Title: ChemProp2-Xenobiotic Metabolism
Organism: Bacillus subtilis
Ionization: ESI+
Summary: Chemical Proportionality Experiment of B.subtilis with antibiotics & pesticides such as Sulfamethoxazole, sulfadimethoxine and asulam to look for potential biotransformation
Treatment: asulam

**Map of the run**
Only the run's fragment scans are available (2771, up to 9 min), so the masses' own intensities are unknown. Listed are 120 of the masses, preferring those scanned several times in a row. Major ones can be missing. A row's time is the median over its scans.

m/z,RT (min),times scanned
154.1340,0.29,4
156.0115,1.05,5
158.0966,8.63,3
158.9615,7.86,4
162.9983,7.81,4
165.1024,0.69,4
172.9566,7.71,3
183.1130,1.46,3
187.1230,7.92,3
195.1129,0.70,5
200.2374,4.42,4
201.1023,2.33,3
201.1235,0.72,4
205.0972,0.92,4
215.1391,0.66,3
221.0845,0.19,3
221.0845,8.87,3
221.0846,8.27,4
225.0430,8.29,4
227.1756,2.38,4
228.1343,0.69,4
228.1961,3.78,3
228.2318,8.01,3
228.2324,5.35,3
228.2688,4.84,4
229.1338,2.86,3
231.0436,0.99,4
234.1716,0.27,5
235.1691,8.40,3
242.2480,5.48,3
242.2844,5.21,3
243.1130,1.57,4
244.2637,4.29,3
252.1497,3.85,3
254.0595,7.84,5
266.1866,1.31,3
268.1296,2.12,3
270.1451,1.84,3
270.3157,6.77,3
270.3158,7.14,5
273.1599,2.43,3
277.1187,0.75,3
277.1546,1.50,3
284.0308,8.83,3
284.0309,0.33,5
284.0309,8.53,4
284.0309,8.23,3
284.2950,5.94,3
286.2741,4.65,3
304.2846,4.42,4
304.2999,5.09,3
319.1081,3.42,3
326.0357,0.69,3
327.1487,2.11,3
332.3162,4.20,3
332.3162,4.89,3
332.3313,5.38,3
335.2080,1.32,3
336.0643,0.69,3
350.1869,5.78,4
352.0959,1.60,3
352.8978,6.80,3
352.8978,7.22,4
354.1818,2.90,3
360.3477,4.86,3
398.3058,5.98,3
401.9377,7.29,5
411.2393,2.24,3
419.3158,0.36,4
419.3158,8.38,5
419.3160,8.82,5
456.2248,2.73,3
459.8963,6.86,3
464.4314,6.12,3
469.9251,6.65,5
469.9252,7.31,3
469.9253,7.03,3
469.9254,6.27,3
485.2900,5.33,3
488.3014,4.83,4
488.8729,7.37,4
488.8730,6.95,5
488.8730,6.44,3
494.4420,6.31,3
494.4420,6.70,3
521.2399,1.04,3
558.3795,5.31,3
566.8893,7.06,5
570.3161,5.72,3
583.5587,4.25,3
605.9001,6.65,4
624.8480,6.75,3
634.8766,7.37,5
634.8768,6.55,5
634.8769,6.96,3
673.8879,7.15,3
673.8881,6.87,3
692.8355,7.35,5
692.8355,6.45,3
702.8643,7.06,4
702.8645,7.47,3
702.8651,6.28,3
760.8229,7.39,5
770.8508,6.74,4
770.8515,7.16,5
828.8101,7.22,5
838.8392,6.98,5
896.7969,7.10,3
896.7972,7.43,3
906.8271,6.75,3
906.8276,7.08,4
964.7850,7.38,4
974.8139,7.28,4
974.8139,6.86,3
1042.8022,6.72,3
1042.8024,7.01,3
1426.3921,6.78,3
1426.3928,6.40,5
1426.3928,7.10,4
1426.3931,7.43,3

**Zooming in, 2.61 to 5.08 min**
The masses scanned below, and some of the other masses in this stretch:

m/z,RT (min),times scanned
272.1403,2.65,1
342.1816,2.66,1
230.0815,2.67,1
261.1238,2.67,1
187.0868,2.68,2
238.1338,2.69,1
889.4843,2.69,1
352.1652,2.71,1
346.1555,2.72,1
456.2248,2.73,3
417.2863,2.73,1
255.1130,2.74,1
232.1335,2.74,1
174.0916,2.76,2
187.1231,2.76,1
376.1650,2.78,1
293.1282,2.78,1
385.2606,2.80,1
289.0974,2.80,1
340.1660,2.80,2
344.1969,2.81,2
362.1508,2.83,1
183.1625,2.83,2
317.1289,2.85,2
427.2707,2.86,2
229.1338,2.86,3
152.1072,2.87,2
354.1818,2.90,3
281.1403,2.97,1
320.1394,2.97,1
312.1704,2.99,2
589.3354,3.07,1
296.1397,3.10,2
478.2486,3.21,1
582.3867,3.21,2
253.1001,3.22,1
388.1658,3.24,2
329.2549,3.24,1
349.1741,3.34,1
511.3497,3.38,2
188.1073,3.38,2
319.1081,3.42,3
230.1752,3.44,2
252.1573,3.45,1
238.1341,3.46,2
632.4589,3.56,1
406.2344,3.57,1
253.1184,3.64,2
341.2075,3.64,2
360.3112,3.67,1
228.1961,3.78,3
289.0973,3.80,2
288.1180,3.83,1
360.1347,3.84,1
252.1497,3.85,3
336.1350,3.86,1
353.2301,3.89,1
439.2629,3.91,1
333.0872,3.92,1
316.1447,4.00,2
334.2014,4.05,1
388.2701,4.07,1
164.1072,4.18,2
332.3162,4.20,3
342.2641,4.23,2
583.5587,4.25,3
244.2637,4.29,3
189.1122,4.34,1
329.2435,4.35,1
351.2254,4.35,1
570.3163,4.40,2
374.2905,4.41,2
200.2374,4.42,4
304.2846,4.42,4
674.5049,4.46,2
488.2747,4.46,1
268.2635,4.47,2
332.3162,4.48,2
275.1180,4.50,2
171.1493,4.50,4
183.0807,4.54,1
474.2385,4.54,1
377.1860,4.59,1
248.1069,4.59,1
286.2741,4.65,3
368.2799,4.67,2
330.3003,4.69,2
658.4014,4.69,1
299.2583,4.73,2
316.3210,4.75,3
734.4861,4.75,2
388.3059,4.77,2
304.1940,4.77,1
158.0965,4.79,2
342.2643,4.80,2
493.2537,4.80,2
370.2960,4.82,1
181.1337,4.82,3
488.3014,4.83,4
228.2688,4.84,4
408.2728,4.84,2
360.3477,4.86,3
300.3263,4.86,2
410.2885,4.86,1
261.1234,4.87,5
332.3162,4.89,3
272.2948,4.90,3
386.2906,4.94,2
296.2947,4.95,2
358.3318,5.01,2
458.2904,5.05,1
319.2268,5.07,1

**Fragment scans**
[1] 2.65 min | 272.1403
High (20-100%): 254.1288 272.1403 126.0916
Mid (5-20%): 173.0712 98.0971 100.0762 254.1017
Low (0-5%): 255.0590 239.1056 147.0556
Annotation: Ion formula probably C15H18N3O2+.
Structure candidates for C15H17N3O2 [M+H]+, most likely first: CC(c1nc2ccccc2c(=O)[nH]1)N1CCCCC1=O (in silico): 11%; none of these: 89%
Peak assignments: 98.0971 C6H12N+; 100.0762 C5H10NO+; 126.0916 C7H12NO+; 173.0712 C10H9N2O+ (loss of C5H9NO); 254.1288 C15H16N3O+ (loss of H2O); 272.1403 precursor

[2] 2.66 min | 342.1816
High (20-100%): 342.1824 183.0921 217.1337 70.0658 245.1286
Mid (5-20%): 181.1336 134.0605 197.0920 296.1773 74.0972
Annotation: Ion C19H24N3O3+, likely [M+H]+ of C19H23N3O3; structure open.
Peak assignments: 70.0658 C4H8N+; 74.0972 C4H12N+; 134.0605 C8H8NO+; 181.1336 C10H17N2O+; 183.0921 C12H11N2+; 197.0920 C9H13N2O3+; 217.1337 C13H17N2O+; 245.1286 C14H17N2O2+ (loss of C5H7NO); 296.1773 C18H22N3O+ (loss of CH2O2); 342.1824 precursor

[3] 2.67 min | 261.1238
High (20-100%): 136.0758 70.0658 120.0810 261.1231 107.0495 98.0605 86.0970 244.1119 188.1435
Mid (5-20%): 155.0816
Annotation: [M+H]+ of C14H16N2O3; probably cyclo(tyrosyl-prolyl), O=C1NC(Cc2ccc(O)cc2)C(=O)N2CCCC12 or a near isomer. Likely class: Carboxylic acids and derivatives.
Peak assignments: 70.0658 C4H8N+; 86.0970 C5H12N+; 98.0605 C5H8NO+; 107.0495 C7H7O+; 120.0810 C8H10N+; 136.0758 C8H10NO+; 155.0816 C7H11N2O2+; 261.1231 precursor

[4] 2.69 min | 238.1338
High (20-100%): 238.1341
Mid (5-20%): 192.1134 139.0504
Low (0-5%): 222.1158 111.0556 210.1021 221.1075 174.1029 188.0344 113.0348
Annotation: Neutral losses: NH3 to 221.1075, C2H4 to 210.1021.

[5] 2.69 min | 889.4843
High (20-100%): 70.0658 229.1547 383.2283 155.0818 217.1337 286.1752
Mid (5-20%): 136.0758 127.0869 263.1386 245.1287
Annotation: [M+H]+ of C46H64N8O10; a weak lead is CCC(C)C(NC(=O)C1CCCN1C(=O)CNC(=O)C1CCCN1C(=O)C(Cc1ccccc1)NC(=O)C1CCCN1C(=O)C(Cc1ccc(O)cc1)NC(=O)C(N)C(C)C)C(=O)O or something close to it. Likely class: Carboxylic acids and derivatives.
Structure candidates for C46H64N8O10 [M+H]+, most likely first: CCC(C)C(NC(=O)C1CCCN1C(=O)CNC(=O)C1CCCN1C(=O)C(Cc1ccccc1)NC(=O)C1CCCN1C(=O)C(Cc1ccc(O)cc1)NC(=O)C(N)C(C)C)C(=O)O: 23%; CCC(C)C(NC(=O)C1CCCN1C(=O)CNC(=O)C1CCCN1C(=O)C(Cc1ccccc1)NC(=O)C1CCCN1C(=O)C(NC(=O)C(N)Cc1ccc(O)cc1)C(C)C)C(=O)O (in silico): 3%; none of these: 74%
Peak assignments: 70.0658 C4H8N+; 127.0869 C6H11N2O+; 136.0758 C8H10NO+; 155.0818 C7H11N2O2+; 217.1337 C13H17N2O+; 229.1547 C11H21N2O3+; 245.1287 C14H17N2O2+; 263.1386 C12H17N5O2+•; 286.1752 C11H22N6O3+•; 383.2283 C17H35O9+

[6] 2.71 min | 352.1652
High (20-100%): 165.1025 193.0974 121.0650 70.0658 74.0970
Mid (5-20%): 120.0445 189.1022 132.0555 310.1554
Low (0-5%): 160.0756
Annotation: Fragments with one fitting formula: 165.1025 C9H13N2O+, 132.0555 C7H6N3+, 121.0650 C8H9O+, 74.0970 C4H12N+.

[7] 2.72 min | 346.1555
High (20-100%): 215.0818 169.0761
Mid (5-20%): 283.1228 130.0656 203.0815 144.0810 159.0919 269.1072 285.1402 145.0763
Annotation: Tentatively O=C(O)C1Cc2c([nH]c3ccccc23)C(Cc2c[nH]c3ccccc23)N1 (C21H19N3O2, [M+H]+).
Structure candidates for C21H19N3O2 [M+H]+, most likely first: O=C(O)C1Cc2c([nH]c3ccccc23)C(Cc2c[nH]c3ccccc23)N1: 64%; O=C(O)C1Cc2c([nH]c3ccccc23)C(Cc2cc3ccccc3[nH]2)N1: 4%; none of these: 32%
Peak assignments: 130.0656 C9H8N+; 144.0810 C10H10N+; 145.0763 C9H9N2+; 159.0919 C10H11N2+; 169.0761 C11H9N2+; 203.0815 C11H11N2O2+; 215.0818 C12H11N2O2+; 269.1072 C19H13N2+ (loss of C2H7NO2); 283.1228 C20H15N2+ (loss of CH5NO2); 285.1402 C20H17N2+ (loss of CH3NO2)

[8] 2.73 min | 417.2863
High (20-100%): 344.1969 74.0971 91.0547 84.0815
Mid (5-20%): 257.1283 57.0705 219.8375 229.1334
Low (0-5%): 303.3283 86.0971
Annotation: Fragments with one fitting formula: 91.0547 C7H7+, 57.0705 C4H9+. Possible markers: 91.0547 (benzyl or tropylium).

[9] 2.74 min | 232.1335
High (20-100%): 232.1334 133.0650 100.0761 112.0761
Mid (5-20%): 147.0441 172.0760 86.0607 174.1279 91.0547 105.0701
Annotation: Ion C14H18NO2+, likely [M+H]+ of C14H17NO2; structure open.
Structure candidates for C14H17NO2 [M+H]+, most likely first: CC(C)=CC(=O)NC1c2ccccc2CC1O: 7%; CC=C(C)C(=O)NC1c2ccccc2CC1O: 6%; O=C(NC1c2ccccc2CC1O)C1CCC1: 5%; CC1(C(=O)NC2c3ccccc3CC2O)CC1: 4%; none of these: 78%
Peak assignments: 86.0607 C4H8NO+; 91.0547 C7H7+; 100.0761 C5H10NO+; 105.0701 C8H9+; 112.0761 C6H10NO+; 133.0650 C9H9O+ (loss of C5H9NO); 147.0441 C9H7O2+ (loss of C5H11N); 172.0760 C11H10NO+ (loss of C3H8O); 174.1279 C12H16N+ (loss of C2H2O2); 232.1334 precursor

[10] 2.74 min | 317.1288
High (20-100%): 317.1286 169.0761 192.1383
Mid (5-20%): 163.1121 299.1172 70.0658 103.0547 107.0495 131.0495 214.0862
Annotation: Ion formula probably C20H17N2O2+. A better scan would help confirm this.
Peak assignments: 70.0658 C4H8N+; 103.0547 C8H7+; 107.0495 C7H7O+; 131.0495 C9H7O+; 169.0761 C11H9N2+; 214.0862 C13H12NO2+; 317.1286 precursor

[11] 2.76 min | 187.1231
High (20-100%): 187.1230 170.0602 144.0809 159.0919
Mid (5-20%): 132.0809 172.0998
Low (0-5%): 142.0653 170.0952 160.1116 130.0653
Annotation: Composition C12H15N2+; not identified further.
Peak assignments: 130.0653 C9H8N+ (loss of C3H7N); 132.0809 C9H10N+ (loss of C3H5N); 142.0653 C10H8N+ (loss of C2H7N); 144.0809 C10H10N+ (loss of C2H5N); 159.0919 C10H11N2+ (loss of C2H4); 160.1116 C11H14N+ (loss of HCN); 172.0998 C11H12N2+•; 187.1230 precursor

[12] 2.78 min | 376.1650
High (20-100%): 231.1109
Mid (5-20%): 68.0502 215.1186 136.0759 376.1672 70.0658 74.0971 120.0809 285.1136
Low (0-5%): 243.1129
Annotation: Fragments with one fitting formula: 136.0759 C8H10NO+, 120.0809 C8H10N+.

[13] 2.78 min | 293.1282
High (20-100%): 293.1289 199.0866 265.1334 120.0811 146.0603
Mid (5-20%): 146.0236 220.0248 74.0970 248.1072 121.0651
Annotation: Neutral losses: CO to 265.1334, CH3NO to 248.1072. Ranked ion formulas (unconfirmed): C18H17N2O2+, score 0.85. Top candidate: [M+H]+ of C18H16N2O2. If C18H17N2O2+: assigned product ions: 265.1334 C17H17N2O+, 248.1072 C17H14NO+, 199.0866 C12H11N2O+, 146.0603 C9H8NO+, 121.0651 C8H9O+, 120.0811 C8H10N+.

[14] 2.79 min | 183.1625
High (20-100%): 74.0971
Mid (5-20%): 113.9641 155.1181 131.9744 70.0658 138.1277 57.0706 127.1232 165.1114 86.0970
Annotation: Fragments with one fitting formula: 138.1277 C9H16N+, 127.1232 C7H15N2+, 86.0970 C5H12N+.

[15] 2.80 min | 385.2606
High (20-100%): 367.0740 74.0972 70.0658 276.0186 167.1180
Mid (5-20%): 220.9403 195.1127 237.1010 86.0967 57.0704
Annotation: Fragments with one fitting formula: 167.1180 C9H15N2O+, 86.0967 C5H12N+, 57.0704 C4H9+.

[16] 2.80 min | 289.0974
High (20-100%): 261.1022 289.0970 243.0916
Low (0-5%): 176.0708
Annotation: Tentatively 1-phenyl-9H-pyrido[3,4-b]indole-3-carboxylic acid, O=C(O)c1cc2c([nH]c3ccccc32)c(-c2ccccc2)n1 (C18H12N2O2, [M+H]+).
Structure candidates for C18H12N2O2 [M+H]+, most likely first: 1-phenyl-9H-pyrido[3,4-b]indole-3-carboxylic acid, O=C(O)c1cc2c([nH]c3ccccc32)c(-c2ccccc2)n1: 51%; none of these: 49%
Peak assignments: 243.0916 C17H11N2+ (loss of CH2O2); 261.1022 C17H13N2O+ (loss of CO); 289.0970 precursor

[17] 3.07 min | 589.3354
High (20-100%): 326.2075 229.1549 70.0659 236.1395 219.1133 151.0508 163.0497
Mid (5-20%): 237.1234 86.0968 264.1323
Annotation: Ion C29H45N6O7+, likely [M+H]+ of C29H44N6O7; structure open.
Peak assignments: 70.0659 C4H8N+; 86.0968 C5H12N+; 151.0508 C7H7N2O2+; 163.0497 C8H7N2O2+; 219.1133 C12H15N2O2+; 229.1549 C11H21N2O3+; 236.1395 C12H18N3O2+; 237.1234 C12H17N2O3+; 326.2075 C16H28N3O4+

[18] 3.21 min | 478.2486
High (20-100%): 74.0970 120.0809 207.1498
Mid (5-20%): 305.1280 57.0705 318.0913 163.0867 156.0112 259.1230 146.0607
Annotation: Fragments with one fitting formula: 163.0867 C9H11N2O+, 120.0809 C8H10N+, 74.0970 C4H12N+. Possible markers: 120.0809 (phenylalanine immonium).

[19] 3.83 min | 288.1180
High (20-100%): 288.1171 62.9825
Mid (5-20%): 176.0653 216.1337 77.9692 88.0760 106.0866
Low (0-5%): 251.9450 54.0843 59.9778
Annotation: Fragments with one fitting formula: 106.0866 C4H12NO2+, 88.0760 C4H10NO+.

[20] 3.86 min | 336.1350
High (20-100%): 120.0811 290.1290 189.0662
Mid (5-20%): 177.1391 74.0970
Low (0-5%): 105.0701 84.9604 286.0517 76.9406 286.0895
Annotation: Neutral losses: CH2O2 to 290.1290. Ranked ion formulas (unconfirmed): C19H18N3O3+, score 0.78. Top candidate: [M+H]+ of C19H17N3O3. If C19H18N3O3+: fragments: 290.1290 C18H16N3O+, 189.0662 C10H9N2O2+, 120.0811 C8H10N+.

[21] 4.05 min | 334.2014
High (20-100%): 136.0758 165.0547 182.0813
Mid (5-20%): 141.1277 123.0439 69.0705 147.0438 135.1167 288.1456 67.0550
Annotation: Ion C19H28NO4+, likely [M+H]+ of C19H27NO4; structure open. Likely class: Carboxylic acids and derivatives.
Peak assignments: 67.0550 C5H7+; 69.0705 C5H9+; 123.0439 C7H7O2+; 135.1167 C10H15+; 136.0758 C8H10NO+; 141.1277 C9H17O+; 147.0438 C9H7O2+; 165.0547 C9H9O3+; 182.0813 C9H12NO3+

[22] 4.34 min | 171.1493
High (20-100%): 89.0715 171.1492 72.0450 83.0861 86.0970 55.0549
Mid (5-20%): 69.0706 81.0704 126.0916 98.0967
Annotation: Ion C9H19N2O+, likely [M+H]+ of C9H18N2O; structure open.
Structure candidates for C9H18N2O [M+H]+, most likely first: 3-Cyclohexyl-1,1-dimethylurea, CN(C)C(=O)NC1CCCCC1: 23%; none of these: 77%
Peak assignments: 55.0549 C4H7+; 69.0706 C5H9+; 72.0450 C3H6NO+ (loss of C6H13N); 81.0704 C6H9+ (loss of C3H10N2O); 83.0861 C6H11+ (loss of C3H8N2O); 86.0970 C5H12N+ (loss of C4H7NO); 89.0715 C3H9N2O+ (loss of C6H10); 98.0967 C6H12N+ (loss of C3H7NO); 126.0916 C7H12NO+ (loss of C2H7N); 171.1492 precursor

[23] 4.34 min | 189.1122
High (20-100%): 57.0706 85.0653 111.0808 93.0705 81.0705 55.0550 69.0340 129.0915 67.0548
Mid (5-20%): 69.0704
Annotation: Composition C9H17O4+; not identified further.
Peak assignments: 55.0550 C4H7+; 57.0706 C4H9+; 67.0548 C5H7+; 69.0340 C4H5O+; 69.0704 C5H9+; 81.0705 C6H9+; 85.0653 C5H9O+; 93.0705 C7H9+; 111.0808 C7H11O+ (loss of C2H6O3); 129.0915 C7H13O2+ (loss of C2H4O2)

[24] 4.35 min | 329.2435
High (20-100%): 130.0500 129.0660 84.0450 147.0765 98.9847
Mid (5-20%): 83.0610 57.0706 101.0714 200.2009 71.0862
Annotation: [M+H]+ of C17H32N2O4; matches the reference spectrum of CCCCCCCCCCCC(=O)NC(CCC(N)=O)C(=O)O. Branching and double-bond position are not determined by this spectrum.
Peak assignments: 57.0706 C4H9+; 71.0862 C5H11+; 83.0610 C4H7N2+; 84.0450 C4H6NO+; 101.0714 C4H9N2O+; 129.0660 C5H9N2O2+; 130.0500 C5H8NO3+; 147.0765 C5H11N2O3+; 200.2009 C12H26NO+

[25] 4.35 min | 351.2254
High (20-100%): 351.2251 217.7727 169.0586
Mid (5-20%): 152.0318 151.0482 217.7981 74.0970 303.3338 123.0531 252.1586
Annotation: Appears at about the same time as scan 24, and the two masses fit one molecule, C17H32N2O4, as [M+H]+ there and [M+Na]+ here. The ion is then C17H32N2NaO4+.

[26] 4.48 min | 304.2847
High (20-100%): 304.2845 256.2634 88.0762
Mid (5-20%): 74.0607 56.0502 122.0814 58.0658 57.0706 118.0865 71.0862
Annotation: Composition C17H38NO3+; not identified further. Likely class: Organonitrogen compounds.
Peak assignments: 56.0502 C3H6N+; 57.0706 C4H9+; 58.0658 C3H8N+; 71.0862 C5H11+; 74.0607 C3H8NO+; 88.0762 C4H10NO+; 118.0865 C5H12NO2+; 122.0814 C4H12NO3+; 256.2634 C16H34NO+ (loss of CH4O2); 304.2845 precursor

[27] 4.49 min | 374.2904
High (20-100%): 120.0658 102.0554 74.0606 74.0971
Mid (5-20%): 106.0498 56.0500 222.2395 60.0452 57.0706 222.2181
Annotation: Ion C20H40NO5+, likely [M+H]+ of C20H39NO5; structure open. Likely class: Carboxylic acids and derivatives.
Structure candidates for C20H39NO5 [M+H]+, most likely first: CC(O)C(NC(=O)CCCCCCCCCCCCCCCO)C(=O)O (in silico): 5%; CCCCCCC(O)CCCCCCCCC(=O)NC(C(=O)O)C(C)O (in silico): 5%; CCCCCCCCCCCCCCC(O)C(=O)NC(C(=O)O)C(C)O (in silico): 3%; none of these: 87%
Peak assignments: 56.0500 C3H6N+; 57.0706 C4H9+; 60.0452 C2H6NO+; 74.0606 C3H8NO+; 74.0971 C4H12N+; 102.0554 C4H8NO2+; 106.0498 C3H8NO3+; 120.0658 C4H10NO3+

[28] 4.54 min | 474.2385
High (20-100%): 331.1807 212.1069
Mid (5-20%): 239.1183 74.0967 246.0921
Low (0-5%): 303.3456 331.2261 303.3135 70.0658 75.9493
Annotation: Fragments with one fitting formula: 74.0967 C4H12N+. Ranked ion formulas (unconfirmed): C28H32N3O4+, score 0.18.

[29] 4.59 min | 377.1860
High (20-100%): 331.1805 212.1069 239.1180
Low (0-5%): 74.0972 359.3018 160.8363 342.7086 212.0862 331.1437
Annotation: Ion C23H25N2O3+, likely [M+H]+ of C23H24N2O3; structure open.
Peak assignments: 74.0972 C4H12N+; 212.1069 C14H14NO+; 239.1180 C15H15N2O+; 331.1805 C22H23N2O+ (loss of CH2O2)

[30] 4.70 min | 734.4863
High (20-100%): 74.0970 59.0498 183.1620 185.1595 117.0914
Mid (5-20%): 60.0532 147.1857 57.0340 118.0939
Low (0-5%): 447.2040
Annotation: Fragments with one fitting formula: 117.0914 C6H13O2+, 74.0970 C4H12N+, 57.0340 C3H5O+.

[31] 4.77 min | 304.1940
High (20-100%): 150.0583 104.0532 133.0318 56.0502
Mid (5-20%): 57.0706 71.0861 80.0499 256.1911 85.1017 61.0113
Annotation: [M+H]+ of C15H29NO3S; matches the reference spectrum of CSCCC(NC(=O)CCCCCCCCC)C(=O)O.
Peak assignments: 56.0502 C3H6N+; 57.0706 C4H9+; 61.0113 C2H5S+; 71.0861 C5H11+; 85.1017 C6H13+; 104.0532 C4H10NS+; 133.0318 C5H9O2S+; 150.0583 C5H12NO2S+; 256.1911 C14H26NO3+ (loss of CH4S)

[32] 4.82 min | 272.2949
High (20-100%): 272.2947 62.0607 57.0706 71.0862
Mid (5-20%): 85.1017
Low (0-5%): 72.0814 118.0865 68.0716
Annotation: Ion C17H38NO+, likely [M+H]+ of C17H37NO; structure open.
Structure candidates for C17H37NO [M+H]+, most likely first: CCCCCCCCCCCCCC(C)NCCO (in silico): 12%; 2-pentadecoxyethanamine, CCCCCCCCCCCCCCCOCCN: 10%; none of these: 78%
Peak assignments: 57.0706 C4H9+; 62.0607 C2H8NO+; 71.0862 C5H11+; 72.0814 C4H10N+; 85.1017 C6H13+; 272.2947 precursor

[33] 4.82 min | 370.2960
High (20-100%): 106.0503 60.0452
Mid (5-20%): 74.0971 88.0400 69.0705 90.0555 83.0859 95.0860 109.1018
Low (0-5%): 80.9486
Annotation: Composition C21H40NO4+; not identified further. Likely class: Carboxylic acids and derivatives.
Peak assignments: 60.0452 C2H6NO+; 69.0705 C5H9+; 74.0971 C4H12N+; 83.0859 C6H11+; 88.0400 C3H6NO2+; 90.0555 C3H8NO2+; 95.0860 C7H11+; 106.0503 C3H8NO3+; 109.1018 C8H13+

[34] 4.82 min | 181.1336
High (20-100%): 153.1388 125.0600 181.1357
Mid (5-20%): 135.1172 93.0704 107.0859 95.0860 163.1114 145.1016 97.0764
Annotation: Composition C10H17N2O+; not identified further.
Peak assignments: 93.0704 C7H9+ (loss of C3H8N2O); 95.0860 C7H11+ (loss of C3H6N2O); 97.0764 C5H9N2+ (loss of C5H8O); 107.0859 C8H11+ (loss of C2H6N2O); 153.1388 C9H17N2+ (loss of CO); 181.1357 precursor

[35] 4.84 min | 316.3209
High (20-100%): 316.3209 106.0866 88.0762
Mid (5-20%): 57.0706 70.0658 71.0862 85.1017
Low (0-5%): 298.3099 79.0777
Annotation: Composition C19H42NO2+; not identified further.
Peak assignments: 57.0706 C4H9+; 71.0862 C5H11+; 85.1017 C6H13+; 316.3209 precursor

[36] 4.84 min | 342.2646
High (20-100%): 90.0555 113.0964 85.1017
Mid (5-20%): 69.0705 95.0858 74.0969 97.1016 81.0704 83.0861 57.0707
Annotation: Composition C19H36NO4+; not identified further. Likely class: Carboxylic acids and derivatives.
Peak assignments: 57.0707 C4H9+; 69.0705 C5H9+; 74.0969 C4H12N+; 81.0704 C6H9+; 83.0861 C6H11+; 85.1017 C6H13+; 90.0555 C3H8NO2+; 95.0858 C7H11+; 97.1016 C7H13+; 113.0964 C7H13O+

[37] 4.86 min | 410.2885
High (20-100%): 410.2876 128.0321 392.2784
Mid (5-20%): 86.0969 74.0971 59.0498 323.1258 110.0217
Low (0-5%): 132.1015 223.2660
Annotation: Ion C21H41NNaO5+, likely [M+Na]+ of C21H41NO5; structure open. Likely class: Carboxylic acids and derivatives. This ion alone may not settle the call.
Peak assignments: 59.0498 C3H7O+; 74.0971 C4H12N+; 86.0969 C5H12N+; 110.0217 C3H5NNaO2+; 128.0321 C3H7NNaO3+; 132.1015 C6H14NO2+; 392.2784 C21H39NNaO4+ (loss of H2O); 410.2876 precursor

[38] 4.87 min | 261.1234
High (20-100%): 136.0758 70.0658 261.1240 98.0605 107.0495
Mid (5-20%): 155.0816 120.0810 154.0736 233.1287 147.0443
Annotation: cyclo(tyrosyl-prolyl), C14H16N2O3, [M+H]+, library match (level 2). SMILES O=C1C(Cc2ccc(O)cc2)N=C(O)C2CCCN12.
Peak assignments: 70.0658 C4H8N+ pyrrolinium (proline/pyrrolidine immonium); 98.0605 C5H8NO+; 107.0495 C7H7O+ hydroxybenzyl; 136.0758 C8H10NO+ tyrosine immonium; 147.0443 C9H7O2+; 155.0816 C7H11N2O2+; 233.1287 C13H17N2O2+ (loss of CO); 261.1240 precursor

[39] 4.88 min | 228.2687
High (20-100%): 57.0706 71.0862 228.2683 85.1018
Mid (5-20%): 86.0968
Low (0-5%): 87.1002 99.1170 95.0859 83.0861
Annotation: Composition C15H34N+; not identified further.
Peak assignments: 57.0706 C4H9+; 71.0862 C5H11+; 85.1018 C6H13+; 86.0968 C5H12N+; 228.2683 precursor

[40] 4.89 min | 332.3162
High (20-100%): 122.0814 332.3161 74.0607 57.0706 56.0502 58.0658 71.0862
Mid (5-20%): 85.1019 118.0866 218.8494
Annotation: Composition C19H42NO3+; not identified further.
Structure candidates for C19H42NO3 [M]+, most likely first: CCCCCCCCCCCCCCC[N+](O)(CCO)CCO (in silico): 15%; none of these: 85%
Peak assignments: 56.0502 C3H6N+; 57.0706 C4H9+; 58.0658 C3H8N+; 71.0862 C5H11+; 74.0607 C3H8NO+; 85.1019 C6H13+; 118.0866 C5H12NO2+; 122.0814 C4H12NO3+; 332.3161 precursor

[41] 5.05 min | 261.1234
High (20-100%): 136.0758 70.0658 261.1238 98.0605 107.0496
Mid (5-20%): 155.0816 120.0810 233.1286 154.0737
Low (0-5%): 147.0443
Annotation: Level 2: cyclo(tyrosyl-prolyl) | C14H16N2O3 | [M+H]+ | O=C1C(Cc2ccc(O)cc2)N=C(O)C2CCCN12.
Peak assignments: 70.0658 C4H8N+ pyrrolinium (proline/pyrrolidine immonium); 98.0605 C5H8NO+; 107.0496 C7H7O+ hydroxybenzyl; 136.0758 C8H10NO+ tyrosine immonium; 147.0443 C9H7O2+; 155.0816 C7H11N2O2+; 233.1286 C13H17N2O2+ (loss of CO); 261.1238 precursor

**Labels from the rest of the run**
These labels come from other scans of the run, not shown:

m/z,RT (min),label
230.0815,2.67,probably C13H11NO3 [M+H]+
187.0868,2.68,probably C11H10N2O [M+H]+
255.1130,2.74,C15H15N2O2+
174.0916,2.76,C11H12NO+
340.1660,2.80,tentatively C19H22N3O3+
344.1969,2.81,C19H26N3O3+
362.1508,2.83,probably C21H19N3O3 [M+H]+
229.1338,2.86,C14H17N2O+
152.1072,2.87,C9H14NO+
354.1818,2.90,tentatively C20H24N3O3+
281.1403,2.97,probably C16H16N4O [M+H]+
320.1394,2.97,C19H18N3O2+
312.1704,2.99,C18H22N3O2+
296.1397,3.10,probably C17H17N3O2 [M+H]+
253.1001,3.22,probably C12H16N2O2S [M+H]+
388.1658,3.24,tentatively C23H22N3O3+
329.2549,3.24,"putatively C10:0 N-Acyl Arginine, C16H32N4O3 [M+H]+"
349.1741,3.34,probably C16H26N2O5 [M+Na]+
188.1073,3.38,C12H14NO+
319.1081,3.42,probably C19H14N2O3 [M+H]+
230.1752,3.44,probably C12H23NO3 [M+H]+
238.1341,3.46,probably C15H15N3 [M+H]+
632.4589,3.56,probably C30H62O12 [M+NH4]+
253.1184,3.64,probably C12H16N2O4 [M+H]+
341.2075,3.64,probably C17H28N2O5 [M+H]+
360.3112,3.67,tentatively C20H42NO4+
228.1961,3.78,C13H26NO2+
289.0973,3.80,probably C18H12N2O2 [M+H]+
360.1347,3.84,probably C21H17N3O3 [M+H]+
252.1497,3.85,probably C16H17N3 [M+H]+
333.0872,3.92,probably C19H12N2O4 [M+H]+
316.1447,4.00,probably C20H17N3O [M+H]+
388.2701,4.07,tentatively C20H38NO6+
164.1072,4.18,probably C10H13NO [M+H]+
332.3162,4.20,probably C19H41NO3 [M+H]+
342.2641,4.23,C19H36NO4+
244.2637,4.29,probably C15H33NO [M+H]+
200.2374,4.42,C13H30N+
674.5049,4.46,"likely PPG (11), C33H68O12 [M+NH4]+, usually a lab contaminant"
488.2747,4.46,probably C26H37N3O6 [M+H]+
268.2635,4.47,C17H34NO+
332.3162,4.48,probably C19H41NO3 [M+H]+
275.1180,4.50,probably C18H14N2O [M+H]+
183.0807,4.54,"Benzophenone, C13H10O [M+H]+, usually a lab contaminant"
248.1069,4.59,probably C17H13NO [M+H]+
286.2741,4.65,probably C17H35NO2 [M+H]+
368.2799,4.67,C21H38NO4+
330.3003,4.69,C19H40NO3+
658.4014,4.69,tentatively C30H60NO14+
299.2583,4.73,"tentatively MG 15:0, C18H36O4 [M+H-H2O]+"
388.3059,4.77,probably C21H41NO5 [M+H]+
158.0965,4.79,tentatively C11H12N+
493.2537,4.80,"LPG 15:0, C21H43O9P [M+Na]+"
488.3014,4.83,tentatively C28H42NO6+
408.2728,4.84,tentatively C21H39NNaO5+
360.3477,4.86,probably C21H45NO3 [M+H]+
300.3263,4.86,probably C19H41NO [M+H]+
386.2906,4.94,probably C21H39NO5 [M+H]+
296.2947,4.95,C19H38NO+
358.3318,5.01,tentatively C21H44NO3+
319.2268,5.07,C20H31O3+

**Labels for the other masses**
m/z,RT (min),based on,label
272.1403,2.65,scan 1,tentatively C15H18N3O2+
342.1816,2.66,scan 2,probably C19H23N3O3 [M+H]+
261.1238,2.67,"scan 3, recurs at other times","likely cyclo(tyrosyl-prolyl) or an isomer, C14H16N2O3 [M+H]+ (perhaps background, or a peak's tail)"
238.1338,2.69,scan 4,unlabelled
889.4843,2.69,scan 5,"tentatively CCC(C)C(NC(=O)C1CCCN1C(=O)CNC(=O)C1CCCN1C(=O)C(Cc1ccccc1)NC(=O)C1CCCN1C(=O)C(Cc1ccc(O)cc1)NC(=O)C(N)C(C)C)C(=O)O or an isomer, C46H64N8O10 [M+H]+"
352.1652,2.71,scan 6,unlabelled
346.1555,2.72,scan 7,"tentatively O=C(O)C1Cc2c([nH]c3ccccc23)C(Cc2c[nH]c3ccccc23)N1, C21H19N3O2 [M+H]+"
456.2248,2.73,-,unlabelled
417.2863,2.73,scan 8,unlabelled
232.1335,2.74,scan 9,probably C14H17NO2 [M+H]+
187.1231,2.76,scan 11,C12H15N2+
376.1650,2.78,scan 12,unlabelled
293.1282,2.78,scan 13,unlabelled
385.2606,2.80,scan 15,unlabelled
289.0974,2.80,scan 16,"tentatively 1-phenyl-9H-pyrido[3,4-b]indole-3-carboxylic acid, C18H12N2O2 [M+H]+"
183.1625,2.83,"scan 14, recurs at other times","unlabelled (perhaps background, or a peak's tail)"
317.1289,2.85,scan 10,tentatively C20H17N2O2+
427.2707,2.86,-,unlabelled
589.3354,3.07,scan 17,probably C29H44N6O7 [M+H]+
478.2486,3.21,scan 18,unlabelled
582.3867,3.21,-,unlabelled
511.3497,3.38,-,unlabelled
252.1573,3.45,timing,probably [M+Na]+ of the molecule that gives 230.1752 (C12H23NO3)
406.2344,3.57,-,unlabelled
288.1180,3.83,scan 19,unlabelled
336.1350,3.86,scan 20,unlabelled
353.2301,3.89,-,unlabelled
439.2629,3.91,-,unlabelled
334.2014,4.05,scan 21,probably C19H27NO4 [M+H]+
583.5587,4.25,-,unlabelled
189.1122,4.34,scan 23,C9H17O4+
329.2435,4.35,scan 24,"putatively CCCCCCCCCCCC(=O)NC(CCC(N)=O)C(=O)O or an isomer, C17H32N2O4 [M+H]+"
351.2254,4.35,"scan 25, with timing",probably [M+Na]+ of the molecule that gives 329.2435 (putatively CCCCCCCCCCCC(=O)NC(CCC(N)=O)C(=O)O or an isomer)
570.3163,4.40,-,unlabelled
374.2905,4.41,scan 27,probably C20H39NO5 [M+H]+
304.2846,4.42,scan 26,C17H38NO3+
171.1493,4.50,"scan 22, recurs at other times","probably C9H18N2O [M+H]+ (perhaps background, or a peak's tail)"
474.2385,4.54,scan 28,unlabelled
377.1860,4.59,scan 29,probably C23H24N2O3 [M+H]+
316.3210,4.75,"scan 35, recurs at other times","C19H42NO2+ (perhaps background, or a peak's tail)"
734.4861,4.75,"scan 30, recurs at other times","unlabelled (perhaps background, or a peak's tail)"
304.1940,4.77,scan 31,"putatively CCCCCCCCCC(=O)NC(CCSC)C(=O)O, C15H29NO3S [M+H]+"
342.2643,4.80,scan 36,C19H36NO4+
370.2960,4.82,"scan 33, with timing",probably [M+H-H2O]+ of the molecule that gives 388.3059 (C21H41NO5)
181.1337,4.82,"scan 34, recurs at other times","C10H17N2O+ (perhaps background, or a peak's tail)"
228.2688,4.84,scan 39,C15H34N+
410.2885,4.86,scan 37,probably C21H41NO5 [M+Na]+
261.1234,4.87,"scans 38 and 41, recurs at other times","putatively cyclo(tyrosyl-prolyl), C14H16N2O3 [M+H]+ (perhaps background, or a peak's tail)"
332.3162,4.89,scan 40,C19H42NO3+
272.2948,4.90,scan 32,probably C17H37NO [M+H]+
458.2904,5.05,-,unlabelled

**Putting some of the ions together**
- At 3.44 min, 2 masses probably come from one molecule, C12H23NO3: 230.1752 [M+H]+ and 252.1573 [M+Na]+.
- At 4.35 min, 2 masses probably come from one molecule, putatively CCCCCCCCCCCC(=O)NC(CCC(N)=O)C(=O)O or an isomer (C17H32N2O4): 329.2435 [M+H]+ and 351.2254 [M+Na]+.
- At 4.77 min, 2 masses probably come from one molecule, C21H41NO5: 388.3059 [M+H]+ and 370.2960 [M+H-H2O]+.